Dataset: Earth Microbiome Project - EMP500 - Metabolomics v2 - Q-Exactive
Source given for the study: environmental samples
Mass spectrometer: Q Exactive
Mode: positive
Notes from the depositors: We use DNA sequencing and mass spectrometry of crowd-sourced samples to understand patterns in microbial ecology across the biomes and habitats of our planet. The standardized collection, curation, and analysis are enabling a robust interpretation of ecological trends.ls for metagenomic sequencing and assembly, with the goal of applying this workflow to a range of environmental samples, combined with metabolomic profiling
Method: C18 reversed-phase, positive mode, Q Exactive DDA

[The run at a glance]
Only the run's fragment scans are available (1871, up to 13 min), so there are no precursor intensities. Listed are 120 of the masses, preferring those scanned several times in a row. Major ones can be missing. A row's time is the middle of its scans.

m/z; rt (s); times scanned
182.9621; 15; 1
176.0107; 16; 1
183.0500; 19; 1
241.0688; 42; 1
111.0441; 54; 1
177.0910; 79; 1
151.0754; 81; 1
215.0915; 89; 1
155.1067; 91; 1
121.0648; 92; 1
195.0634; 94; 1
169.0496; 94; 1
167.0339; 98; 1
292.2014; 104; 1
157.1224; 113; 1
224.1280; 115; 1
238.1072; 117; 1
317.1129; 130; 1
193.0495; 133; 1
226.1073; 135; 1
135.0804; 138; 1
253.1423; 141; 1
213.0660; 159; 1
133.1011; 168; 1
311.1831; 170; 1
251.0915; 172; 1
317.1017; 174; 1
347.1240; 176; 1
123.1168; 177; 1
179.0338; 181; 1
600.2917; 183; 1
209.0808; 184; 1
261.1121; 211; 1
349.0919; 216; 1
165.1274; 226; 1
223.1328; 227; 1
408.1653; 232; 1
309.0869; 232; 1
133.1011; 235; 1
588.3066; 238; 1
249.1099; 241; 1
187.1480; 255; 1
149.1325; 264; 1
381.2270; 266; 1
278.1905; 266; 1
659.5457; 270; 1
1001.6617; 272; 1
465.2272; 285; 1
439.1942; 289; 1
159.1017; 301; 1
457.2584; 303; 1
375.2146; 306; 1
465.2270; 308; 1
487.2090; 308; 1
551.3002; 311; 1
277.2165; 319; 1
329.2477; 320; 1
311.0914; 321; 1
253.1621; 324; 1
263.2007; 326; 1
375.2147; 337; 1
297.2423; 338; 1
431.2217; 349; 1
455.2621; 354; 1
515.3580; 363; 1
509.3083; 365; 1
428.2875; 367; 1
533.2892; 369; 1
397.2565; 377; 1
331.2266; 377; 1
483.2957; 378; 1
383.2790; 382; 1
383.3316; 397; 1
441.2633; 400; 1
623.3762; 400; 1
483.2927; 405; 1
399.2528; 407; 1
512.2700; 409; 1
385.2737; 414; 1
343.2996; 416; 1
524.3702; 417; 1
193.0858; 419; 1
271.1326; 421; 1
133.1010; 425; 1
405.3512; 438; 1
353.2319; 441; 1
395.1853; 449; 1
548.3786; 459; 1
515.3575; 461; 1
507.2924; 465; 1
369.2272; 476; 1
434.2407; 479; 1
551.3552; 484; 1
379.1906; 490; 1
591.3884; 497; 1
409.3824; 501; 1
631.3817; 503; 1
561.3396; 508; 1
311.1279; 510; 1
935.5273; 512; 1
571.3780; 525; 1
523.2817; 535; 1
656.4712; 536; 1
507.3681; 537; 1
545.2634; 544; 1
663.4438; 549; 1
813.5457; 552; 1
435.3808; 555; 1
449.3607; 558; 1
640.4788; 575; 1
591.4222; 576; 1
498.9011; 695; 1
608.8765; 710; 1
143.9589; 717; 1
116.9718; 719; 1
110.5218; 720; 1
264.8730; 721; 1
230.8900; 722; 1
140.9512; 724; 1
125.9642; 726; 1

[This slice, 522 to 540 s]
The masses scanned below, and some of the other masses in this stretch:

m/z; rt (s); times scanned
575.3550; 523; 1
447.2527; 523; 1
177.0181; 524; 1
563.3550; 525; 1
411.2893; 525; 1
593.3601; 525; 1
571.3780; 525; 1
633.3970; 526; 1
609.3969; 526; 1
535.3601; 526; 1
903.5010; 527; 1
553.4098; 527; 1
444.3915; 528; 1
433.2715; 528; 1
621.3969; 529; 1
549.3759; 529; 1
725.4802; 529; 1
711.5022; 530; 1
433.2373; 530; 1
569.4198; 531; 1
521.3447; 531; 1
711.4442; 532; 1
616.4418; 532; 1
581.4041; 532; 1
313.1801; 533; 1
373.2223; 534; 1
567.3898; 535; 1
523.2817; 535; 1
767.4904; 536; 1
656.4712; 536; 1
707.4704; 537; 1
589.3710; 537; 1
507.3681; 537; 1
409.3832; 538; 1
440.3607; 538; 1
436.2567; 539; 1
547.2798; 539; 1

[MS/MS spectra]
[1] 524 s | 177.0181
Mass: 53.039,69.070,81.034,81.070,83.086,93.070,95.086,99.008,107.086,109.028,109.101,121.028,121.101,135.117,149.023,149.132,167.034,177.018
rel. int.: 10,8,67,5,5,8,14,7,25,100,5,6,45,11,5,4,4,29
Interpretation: Ion formula probably C9H5O4+. The call may need more than this one scan.

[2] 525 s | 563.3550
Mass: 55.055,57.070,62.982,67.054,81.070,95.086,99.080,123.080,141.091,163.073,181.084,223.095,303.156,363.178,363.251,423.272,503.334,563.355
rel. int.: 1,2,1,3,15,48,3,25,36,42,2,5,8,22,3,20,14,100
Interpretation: Ion formula probably C30H52NaO8+.
Assigned peaks:
- 563.355: C30H52NaO8+ precursor
- 503.334: C28H48NaO6+ (C2H4O2 lost)
- 423.272: C22H40NaO6+
- 363.251: C20H36NaO4+
- 363.178: C18H28NaO6+
- 303.156: C16H24NaO4+
- 223.095: C10H16NaO4+
- 163.073: C8H12NaO2+
- 141.091: C8H13O2+
- 123.080: C8H11O+
- 99.080: C6H11O+
- 95.086: C7H11+
- 81.070: C6H9+
- 67.054: C5H7+
Ranked candidates for C30H52O8 [M+Na]+:
- 4% CCC(O)C(C)C1OC1CC(C)C=CCC(C)C1OC(=O)CC(O)CCC(C)(O)C(OC(C)=O)CCC1C
- 3% CCC(O)C(C)C1OC1CC(C)CCC=C(C)C1OC(=O)CC(O)CCC(C)(O)C(OC(C)=O)CCC1C
- 3% CCC(O)C(C)C1OC1CC(C)CCCC(C)C1OC(=O)CC(O)CCC(C)(O)C(OC(C)=O)C=CC1C
- 90% none of these

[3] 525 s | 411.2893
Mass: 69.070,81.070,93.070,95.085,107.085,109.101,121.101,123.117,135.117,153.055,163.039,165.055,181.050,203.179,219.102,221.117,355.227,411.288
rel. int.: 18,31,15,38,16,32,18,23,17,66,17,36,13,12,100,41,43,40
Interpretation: The ion is C27H39O3+.
Assigned peaks:
- 411.288: C27H39O3+ precursor
- 355.227: C23H31O3+ (C4H8 lost)
- 221.117: C13H17O3+
- 219.102: C13H15O3+
- 203.179: C15H23+
- 165.055: C9H9O3+
- 163.039: C9H7O3+
- 153.055: C8H9O3+
- 135.117: C10H15+
- 123.117: C9H15+
- 109.101: C8H13+
- 107.085: C8H11+
- 95.085: C7H11+
- 93.070: C7H9+
- 81.070: C6H9+
- 69.070: C5H9+

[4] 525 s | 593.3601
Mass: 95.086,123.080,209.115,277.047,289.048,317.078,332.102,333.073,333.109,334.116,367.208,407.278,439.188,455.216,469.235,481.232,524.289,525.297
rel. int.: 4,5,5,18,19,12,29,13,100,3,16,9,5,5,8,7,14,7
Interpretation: Likely formula C38H50O4 ([M+Na]+, ion C38H50NaO4+).
Assigned peaks:
- 525.297: C33H42NaO4+ (C5H8 lost)
- 524.289: C33H41NaO4+•
- 469.235: C29H34NaO4+
- 439.188: C27H28NaO4+
- 333.109: C19H18NaO4+
- 332.102: C19H17NaO4+•
- 317.078: C18H14NaO4+
- 289.048: C16H10NaO4+
- 277.047: C15H10NaO4+
- 209.115: C10H18NaO3+
- 123.080: C8H11O+
- 95.086: C7H11+
Ranked candidates for C38H50O4 [M+Na]+:
- 6% 13,14-didehydoxyisogarcinol, CC(C)=CCC1CC23CC(CC=C(C)C)C(C)(C)C(CC=C(C)C)(C(=O)C(C(=O)c4ccccc4)=C2OC1(C)C)C3=O
- 6% CC(C)=CCCC1(C)C(CC=C(C)C)CC2(CC=C(C)C)C(=O)C(CC=C(C)C)=C(O)C1(C(=O)c1ccccc1)C2=O (in silico)
- 6% CC(C)=CCCC1(C)C(CC=C(C)C)CC2(CC=C(C)C)C(=O)C1(CC=C(C)C)C(=O)C(C(=O)c1ccccc1)=C2O
- 82% none of these

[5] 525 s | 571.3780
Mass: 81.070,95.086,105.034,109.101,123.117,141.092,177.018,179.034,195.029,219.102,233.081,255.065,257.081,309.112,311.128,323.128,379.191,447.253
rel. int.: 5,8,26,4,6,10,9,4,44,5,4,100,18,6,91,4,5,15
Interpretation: Appears at about the same time as scan 4, and the two masses fit one molecule, C38H50O4, as [M+Na]+ there and [M+H]+ here. That would make the ion C38H51O4+.
Assigned peaks:
- 447.253: C29H35O4+
- 379.191: C24H27O4+
- 323.128: C20H19O4+
- 311.128: C19H19O4+
- 309.112: C19H17O4+
- 257.081: C15H13O4+
- 255.065: C15H11O4+
- 219.102: C13H15O3+
- 179.034: C9H7O4+
- 177.018: C9H5O4+
- 141.092: C8H13O2+
- 123.117: C9H15+
- 109.101: C8H13+
- 105.034: C7H5O+
- 95.086: C7H11+
- 81.070: C6H9+

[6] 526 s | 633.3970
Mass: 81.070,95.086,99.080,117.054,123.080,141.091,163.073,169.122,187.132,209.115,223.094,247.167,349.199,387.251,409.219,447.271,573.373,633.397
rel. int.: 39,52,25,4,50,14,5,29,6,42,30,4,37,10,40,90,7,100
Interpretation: Tentative formulas, best first: C34H58NaO9+, score 0.33. Small ions: 169.122 C10H17O2+, 141.091 C8H13O2+, 123.080 C8H11O+, 99.080 C6H11O+, 95.086 C7H11+, 81.070 C6H9+.

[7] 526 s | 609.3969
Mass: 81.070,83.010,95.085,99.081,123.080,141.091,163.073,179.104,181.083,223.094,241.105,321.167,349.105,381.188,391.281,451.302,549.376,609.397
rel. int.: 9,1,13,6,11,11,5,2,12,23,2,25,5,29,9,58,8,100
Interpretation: Tentative formulas, best first: C32H58NaO9+, score 0.12. Mass differences fit C2H4O2 to 549.376. Small ions: 141.091 C8H13O2+, 123.080 C8H11O+, 99.081 C6H11O+, 95.085 C7H11+, 81.070 C6H9+.

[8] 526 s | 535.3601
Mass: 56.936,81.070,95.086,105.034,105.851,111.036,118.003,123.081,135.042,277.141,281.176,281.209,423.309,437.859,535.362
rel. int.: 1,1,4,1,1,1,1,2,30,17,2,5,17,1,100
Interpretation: Tentative formulas, best first: C29H52NaO7+, score 0.62. The first would be C29H52O7 as [M+Na]+. Under C29H52NaO7+: assigned ions: 281.209 C15H30NaO3+, 277.141 C14H22NaO4+, 135.042 C6H8NaO2+, 123.081 C8H11O+, 95.086 C7H11+, 81.070 C6H9+.

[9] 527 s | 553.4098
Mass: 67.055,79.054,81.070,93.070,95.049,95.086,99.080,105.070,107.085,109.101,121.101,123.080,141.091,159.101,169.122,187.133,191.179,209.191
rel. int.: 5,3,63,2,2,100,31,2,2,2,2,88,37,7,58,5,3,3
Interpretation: Tentative formulas, best first: C32H57O7+, score 0.88. The first would be C32H56O7 as [M+H]+. Under C32H57O7+: peaks explained: 187.133 C10H19O3+, 169.122 C10H17O2+, 159.101 C8H15O3+, 141.091 C8H13O2+, 123.080 C8H11O+, 99.080 C6H11O+, 95.086 C7H11+, 81.070 C6H9+, 67.055 C5H7+.

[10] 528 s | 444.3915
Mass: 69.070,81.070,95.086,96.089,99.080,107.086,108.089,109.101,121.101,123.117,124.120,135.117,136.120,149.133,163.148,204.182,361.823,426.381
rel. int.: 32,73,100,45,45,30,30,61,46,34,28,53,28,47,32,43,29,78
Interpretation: Mass differences fit H2O to 426.381. Small ions: 163.148 C12H19+, 149.133 C11H17+, 135.117 C10H15+, 123.117 C9H15+, 109.101 C8H13+, 107.086 C8H11+, 99.080 C6H11O+, 95.086 C7H11+, 81.070 C6H9+, 69.070 C5H9+.

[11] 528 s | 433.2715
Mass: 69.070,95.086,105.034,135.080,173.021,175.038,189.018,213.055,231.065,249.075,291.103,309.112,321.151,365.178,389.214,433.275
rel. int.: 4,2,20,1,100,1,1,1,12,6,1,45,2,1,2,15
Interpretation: The ion is C27H38NaO3+. This ion alone may not settle the call.
Assigned peaks:
- 433.275: C27H38NaO3+ precursor
- 173.021: C8H6NaO3+
- 105.034: C7H5O+

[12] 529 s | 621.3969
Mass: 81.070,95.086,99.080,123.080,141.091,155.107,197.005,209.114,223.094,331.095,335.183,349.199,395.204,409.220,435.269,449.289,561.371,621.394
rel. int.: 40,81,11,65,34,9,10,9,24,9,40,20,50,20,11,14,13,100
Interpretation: Ion formula probably C33H58NaO9+. This ion alone may not settle the call.
Assigned peaks:
- 621.394: C33H58NaO9+ precursor
- 409.220: C20H34NaO7+
- 395.204: C19H32NaO7+
- 349.199: C18H30NaO5+
- 335.183: C17H28NaO5+
- 223.094: C10H16NaO4+
- 209.114: C10H18NaO3+
- 197.005: C6H6NaO6+
- 155.107: C9H15O2+
- 141.091: C8H13O2+
- 123.080: C8H11O+
- 99.080: C6H11O+
- 95.086: C7H11+
- 81.070: C6H9+

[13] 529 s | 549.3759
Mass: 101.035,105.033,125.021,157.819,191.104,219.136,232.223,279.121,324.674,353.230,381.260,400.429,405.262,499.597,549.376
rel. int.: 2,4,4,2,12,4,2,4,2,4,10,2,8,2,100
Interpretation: Ion formula probably C30H54NaO7+. This ion alone may not settle the call.
Assigned peaks:
- 549.376: C30H54NaO7+ precursor
- 405.262: C22H38NaO5+
- 381.260: C20H38NaO5+
- 353.230: C18H34NaO5+
- 279.121: C13H20NaO5+
- 219.136: C12H20NaO2+
- 191.104: C10H16NaO2+
- 125.021: C4H6NaO3+
- 105.033: C7H5O+

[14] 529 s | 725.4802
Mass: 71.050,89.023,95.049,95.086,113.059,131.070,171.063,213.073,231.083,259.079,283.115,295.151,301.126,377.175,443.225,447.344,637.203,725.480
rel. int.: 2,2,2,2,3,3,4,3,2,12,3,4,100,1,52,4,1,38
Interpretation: No confident match or formula.

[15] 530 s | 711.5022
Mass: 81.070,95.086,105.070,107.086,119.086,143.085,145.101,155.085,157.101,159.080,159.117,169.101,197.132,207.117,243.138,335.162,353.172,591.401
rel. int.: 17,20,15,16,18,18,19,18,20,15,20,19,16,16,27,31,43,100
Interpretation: Small ions: 169.101 C13H13+, 159.117 C12H15+, 157.101 C12H13+, 155.085 C12H11+, 145.101 C11H13+, 143.085 C11H11+, 119.086 C9H11+, 107.086 C8H11+, 105.070 C8H9+, 95.086 C7H11+, 81.070 C6H9+.

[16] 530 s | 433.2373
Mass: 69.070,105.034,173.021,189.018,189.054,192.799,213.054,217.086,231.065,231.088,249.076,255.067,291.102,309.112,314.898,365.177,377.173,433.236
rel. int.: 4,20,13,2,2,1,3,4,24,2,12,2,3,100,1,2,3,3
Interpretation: Likely formula C28H32O4 ([M+H]+, ion C28H33O4+). Likely class: Benzene and substituted derivatives.
Assigned peaks:
- 433.236: C28H33O4+ precursor
- 309.112: C19H17O4+
- 231.065: C13H11O4+
- 105.034: C7H5O+
Ranked candidates for C28H32O4 [M+H]+:
- 4% C=C(C)C(CC=C(C)C)Cc1c(O)c2c(c(C(=O)c3ccccc3)c1O)OC(C)(C)C=C2 (in silico)
- 4% CC(C)=CCCC(C)=CCc1c(O)c2c(c(C(=O)c3ccccc3)c1O)OC(C)(C)C=C2 (in silico)
- 3% CC(C)=CCCC(C)=CCc1c(O)c(C(=O)c2ccccc2)c(O)c2c1OC(C)(C)C=C2 (in silico)
- 89% none of these

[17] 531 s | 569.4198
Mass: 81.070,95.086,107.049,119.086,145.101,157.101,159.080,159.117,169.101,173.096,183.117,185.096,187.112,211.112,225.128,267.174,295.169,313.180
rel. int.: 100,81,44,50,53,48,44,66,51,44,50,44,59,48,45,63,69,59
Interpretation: The ion is C36H57O5+.
Assigned peaks:
- 313.180: C20H25O3+
- 295.169: C20H23O2+
- 267.174: C19H23O+
- 225.128: C16H17O+
- 211.112: C15H15O+
- 187.112: C13H15O+
- 185.096: C13H13O+
- 183.117: C14H15+
- 173.096: C12H13O+
- 169.101: C13H13+
- 159.117: C12H15+
- 159.080: C11H11O+
- 157.101: C12H13+
- 145.101: C11H13+
- 119.086: C9H11+
- 107.049: C7H7O+
- 95.086: C7H11+
- 81.070: C6H9+

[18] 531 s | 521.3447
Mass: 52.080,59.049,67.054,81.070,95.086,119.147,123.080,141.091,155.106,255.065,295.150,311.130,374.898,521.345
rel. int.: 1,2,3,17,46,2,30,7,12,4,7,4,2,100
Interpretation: Tentative formulas, best first: C28H50NaO7+, score 0.62. The first would be C28H50O7 as [M+Na]+. Under C28H50NaO7+: fragments: 155.106 C9H15O2+, 141.091 C8H13O2+, 123.080 C8H11O+, 95.086 C7H11+, 81.070 C6H9+, 67.054 C5H7+, 59.049 C3H7O+.

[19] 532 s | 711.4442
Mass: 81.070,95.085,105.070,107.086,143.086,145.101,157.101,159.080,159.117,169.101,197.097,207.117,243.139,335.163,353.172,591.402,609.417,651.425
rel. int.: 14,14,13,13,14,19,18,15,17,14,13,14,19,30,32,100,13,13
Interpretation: Tentative formulas, best first: C35H68O12P+, score 0.73; C40H64NaO9+, score 0.27. The first would be C35H67O12P as [M+H]+. Under C35H68O12P+: fragments: 651.425 C33H64O10P+, 591.402 C31H60O8P+, 353.172 C15H30O7P+, 335.163 C15H28O6P+, 243.139 C16H19O2+, 207.117 C16H15+, 197.097 C14H13O+, 169.101 C13H13+, 159.117 C12H15+, 159.080 C11H11O+, 157.101 C12H13+, 145.101 C11H13+, 143.086 C11H11+, 107.086 C8H11+, 105.070 C8H9+, 95.085 C7H11+, 81.070 C6H9+. Mass differences fit C2H4O2 to 651.425.

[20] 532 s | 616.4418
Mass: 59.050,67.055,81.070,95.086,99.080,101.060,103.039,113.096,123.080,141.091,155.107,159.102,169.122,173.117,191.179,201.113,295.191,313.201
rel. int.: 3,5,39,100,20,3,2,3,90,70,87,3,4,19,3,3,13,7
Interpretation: Ion formula probably C33H62NO9+.
Assigned peaks:
- 313.201: C17H29O5+
- 295.191: C17H27O4+
- 173.117: C9H17O3+
- 169.122: C10H17O2+
- 155.107: C9H15O2+
- 141.091: C8H13O2+
- 123.080: C8H11O+
- 99.080: C6H11O+
- 95.086: C7H11+
- 81.070: C6H9+
- 67.055: C5H7+

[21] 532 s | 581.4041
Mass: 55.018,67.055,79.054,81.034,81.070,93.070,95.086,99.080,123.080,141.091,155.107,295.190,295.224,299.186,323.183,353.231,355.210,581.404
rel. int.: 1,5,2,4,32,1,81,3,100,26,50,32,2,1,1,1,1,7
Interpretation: Ion formula probably C33H57O8+.
Assigned peaks:
- 581.404: C33H57O8+ precursor
- 295.190: C17H27O4+
- 155.107: C9H15O2+
- 141.091: C8H13O2+
- 123.080: C8H11O+
- 95.086: C7H11+
- 81.070: C6H9+
- 81.034: C5H5O+
- 67.055: C5H7+

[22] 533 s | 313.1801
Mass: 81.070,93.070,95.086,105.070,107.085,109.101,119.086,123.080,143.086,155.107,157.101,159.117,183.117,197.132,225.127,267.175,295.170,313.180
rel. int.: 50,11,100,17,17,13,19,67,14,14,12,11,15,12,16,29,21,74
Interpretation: The ion is C20H25O3+.
Assigned peaks:
- 313.180: C20H25O3+ precursor
- 295.170: C20H23O2+ (H2O lost)
- 267.175: C19H23O+ (CH2O2 lost)
- 225.127: C16H17O+ (C4H8O2 lost)
- 197.132: C15H17+
- 183.117: C14H15+
- 159.117: C12H15+
- 157.101: C12H13+
- 155.107: C9H15O2+
- 143.086: C11H11+
- 123.080: C8H11O+
- 119.086: C9H11+
- 109.101: C8H13+
- 107.085: C8H11+
- 105.070: C8H9+
- 95.086: C7H11+
- 93.070: C7H9+
- 81.070: C6H9+

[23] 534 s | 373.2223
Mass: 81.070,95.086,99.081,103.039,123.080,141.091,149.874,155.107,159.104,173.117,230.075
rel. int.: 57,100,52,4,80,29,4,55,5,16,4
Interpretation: Ion formula probably C19H33O7+.
Assigned peaks:
- 173.117: C9H17O3+
- 155.107: C9H15O2+
- 141.091: C8H13O2+
- 123.080: C8H11O+
- 103.039: C4H7O3+
- 99.081: C6H11O+
- 95.086: C7H11+
- 81.070: C6H9+

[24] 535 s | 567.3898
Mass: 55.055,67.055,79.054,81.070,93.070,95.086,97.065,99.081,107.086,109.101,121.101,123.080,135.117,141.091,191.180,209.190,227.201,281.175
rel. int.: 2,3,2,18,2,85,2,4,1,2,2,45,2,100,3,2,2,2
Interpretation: The ion is C32H55O8+.
Assigned peaks:
- 141.091: C8H13O2+
- 123.080: C8H11O+
- 99.081: C6H11O+
- 95.086: C7H11+
- 81.070: C6H9+

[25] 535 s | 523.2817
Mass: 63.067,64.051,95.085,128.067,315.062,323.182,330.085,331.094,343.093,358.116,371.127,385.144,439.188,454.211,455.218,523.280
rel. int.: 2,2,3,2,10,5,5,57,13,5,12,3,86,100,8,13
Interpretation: Likely formula C33H40O4 ([M+Na]+, ion C33H40NaO4+).
Assigned peaks:
- 523.280: C33H40NaO4+ precursor
- 455.218: C28H32NaO4+ (C5H8 lost)
- 454.211: C28H31NaO4+•
- 439.188: C27H28NaO4+ (C6H12 lost)
- 343.093: C20H16NaO4+
- 331.094: C19H16NaO4+
- 315.062: C18H12NaO4+
Ranked candidates for C33H40O4 [M+Na]+:
- 9% CC(C)=CCC1CC2(CC=C(C)C)C(=O)C3=C(OC(C)(C)C=C3)C(C(=O)c3ccccc3)(C2=O)C1(C)C
- 7% CC(C)=CCCC(C)=CCC1(CC=C(C)C)C(O)=C(C(=O)c2ccccc2)C(=O)C2=C1OC(C)(C)C=C2 (in silico)
- 4% C=C(C)C1CC23CC(CC=C(C)C)C(C)(C)C(CC=C(C)C)(C(=O)C(C(=O)c4ccccc4)=C2O1)C3=O
- 3% CC(C)=CCC1CC2(CC=C(C)C)C(=O)c3c(oc4ccccc4c3=O)C(CC=C(C)C)(C2=O)C1(C)C (in silico)
- 77% none of these

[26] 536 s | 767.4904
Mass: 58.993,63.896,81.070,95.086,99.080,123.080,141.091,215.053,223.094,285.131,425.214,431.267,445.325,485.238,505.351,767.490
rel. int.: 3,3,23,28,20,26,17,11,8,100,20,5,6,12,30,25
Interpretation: Small ions: 141.091 C8H13O2+, 123.080 C8H11O+, 99.080 C6H11O+, 95.086 C7H11+, 81.070 C6H9+.

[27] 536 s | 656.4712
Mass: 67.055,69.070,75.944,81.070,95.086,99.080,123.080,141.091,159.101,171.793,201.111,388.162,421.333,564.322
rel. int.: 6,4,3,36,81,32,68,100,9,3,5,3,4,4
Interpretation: Tentative formulas, best first: C36H66NO9+, score 0.13. Small ions: 159.101 C8H15O3+, 141.091 C8H13O2+, 123.080 C8H11O+, 99.080 C6H11O+, 95.086 C7H11+, 81.070 C6H9+, 67.055 C5H7+.

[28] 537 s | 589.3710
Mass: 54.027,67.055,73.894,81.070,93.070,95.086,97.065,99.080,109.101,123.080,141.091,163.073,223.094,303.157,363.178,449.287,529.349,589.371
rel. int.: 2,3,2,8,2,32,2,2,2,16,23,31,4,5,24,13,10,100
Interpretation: Likely formula C32H54O8 ([M+Na]+, ion C32H54NaO8+).
Assigned peaks:
- 589.371: C32H54NaO8+ precursor
- 529.349: C30H50NaO6+ (C2H4O2 lost)
- 449.287: C24H42NaO6+
- 363.178: C18H28NaO6+
- 303.157: C16H24NaO4+
- 223.094: C10H16NaO4+
- 163.073: C8H12NaO2+
- 141.091: C8H13O2+
- 123.080: C8H11O+
- 109.101: C8H13+
- 99.080: C6H11O+
- 97.065: C6H9O+
- 95.086: C7H11+
- 93.070: C7H9+
- 81.070: C6H9+
- 67.055: C5H7+

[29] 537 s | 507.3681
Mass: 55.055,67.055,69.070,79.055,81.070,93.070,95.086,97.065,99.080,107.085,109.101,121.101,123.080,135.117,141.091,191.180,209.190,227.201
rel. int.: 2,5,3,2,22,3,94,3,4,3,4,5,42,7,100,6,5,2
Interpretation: The ion is C30H51O6+.
Assigned peaks:
- 209.190: C14H25O+
- 191.180: C14H23+
- 141.091: C8H13O2+
- 135.117: C10H15+
- 123.080: C8H11O+
- 95.086: C7H11+
- 81.070: C6H9+
- 67.055: C5H7+

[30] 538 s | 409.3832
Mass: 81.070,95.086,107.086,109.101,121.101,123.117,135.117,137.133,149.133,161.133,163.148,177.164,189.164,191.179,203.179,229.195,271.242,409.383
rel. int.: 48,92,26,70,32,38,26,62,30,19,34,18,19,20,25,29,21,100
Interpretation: The ion is C30H49+.
Assigned peaks:
- 409.383: C30H49+ precursor
- 271.242: C20H31+
- 229.195: C17H25+
- 203.179: C15H23+
- 191.179: C14H23+
- 189.164: C14H21+
- 177.164: C13H21+
- 163.148: C12H19+
- 161.133: C12H17+
- 149.133: C11H17+
- 137.133: C10H17+
- 135.117: C10H15+
- 123.117: C9H15+
- 109.101: C8H13+
- 107.086: C8H11+
- 95.086: C7H11+
- 81.070: C6H9+

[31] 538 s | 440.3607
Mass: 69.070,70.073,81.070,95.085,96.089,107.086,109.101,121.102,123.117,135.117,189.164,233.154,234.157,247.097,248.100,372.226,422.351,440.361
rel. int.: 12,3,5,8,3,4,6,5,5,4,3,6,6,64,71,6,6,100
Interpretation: Ion formula probably C30H47O2+. The selected precursor is its M+1 isotope peak.

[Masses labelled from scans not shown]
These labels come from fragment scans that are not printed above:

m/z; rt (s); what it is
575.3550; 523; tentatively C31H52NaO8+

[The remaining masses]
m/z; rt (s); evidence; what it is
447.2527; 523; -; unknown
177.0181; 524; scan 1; tentatively C9H5O4+
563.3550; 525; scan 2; tentatively C30H52NaO8+
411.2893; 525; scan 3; C27H39O3+
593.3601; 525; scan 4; probably C38H50O4 [M+Na]+
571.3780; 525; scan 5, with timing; probably [M+H]+ of the molecule that gives 593.3601 (C38H50O4)
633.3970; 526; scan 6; unknown
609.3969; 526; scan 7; unknown
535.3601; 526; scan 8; unknown
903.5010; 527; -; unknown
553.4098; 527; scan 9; unknown
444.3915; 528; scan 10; unknown
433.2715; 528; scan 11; probably C27H38NaO3+
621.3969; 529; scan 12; tentatively C33H58NaO9+
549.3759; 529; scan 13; tentatively C30H54NaO7+
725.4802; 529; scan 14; unknown
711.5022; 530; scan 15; unknown
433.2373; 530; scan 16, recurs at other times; probably C28H32O4 [M+H]+ (perhaps background, or a peak's tail)
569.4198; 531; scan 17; C36H57O5+
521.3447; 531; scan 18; unknown
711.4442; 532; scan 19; unknown
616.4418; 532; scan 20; tentatively C33H62NO9+
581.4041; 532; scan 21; tentatively C33H57O8+
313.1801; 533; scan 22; C20H25O3+
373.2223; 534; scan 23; tentatively C19H33O7+
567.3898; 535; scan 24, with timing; probably [M+H]+ of the molecule that gives 589.3710 (C32H54O8)
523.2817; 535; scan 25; probably C33H40O4 [M+Na]+
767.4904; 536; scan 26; unknown
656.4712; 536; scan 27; unknown
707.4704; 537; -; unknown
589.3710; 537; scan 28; probably C32H54O8 [M+Na]+
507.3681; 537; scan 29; C30H51O6+
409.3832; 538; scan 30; C30H49+
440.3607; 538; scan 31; perhaps an isotope peak of C30H47O2+
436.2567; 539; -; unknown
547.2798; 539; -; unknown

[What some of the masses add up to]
- At 525 s, 2 masses probably come from one molecule, C38H50O4: 593.3601 [M+Na]+ and 571.3780 [M+H]+.
- At 537 s, 2 masses probably come from one molecule, C32H54O8: 589.3710 [M+Na]+ and 567.3898 [M+H]+.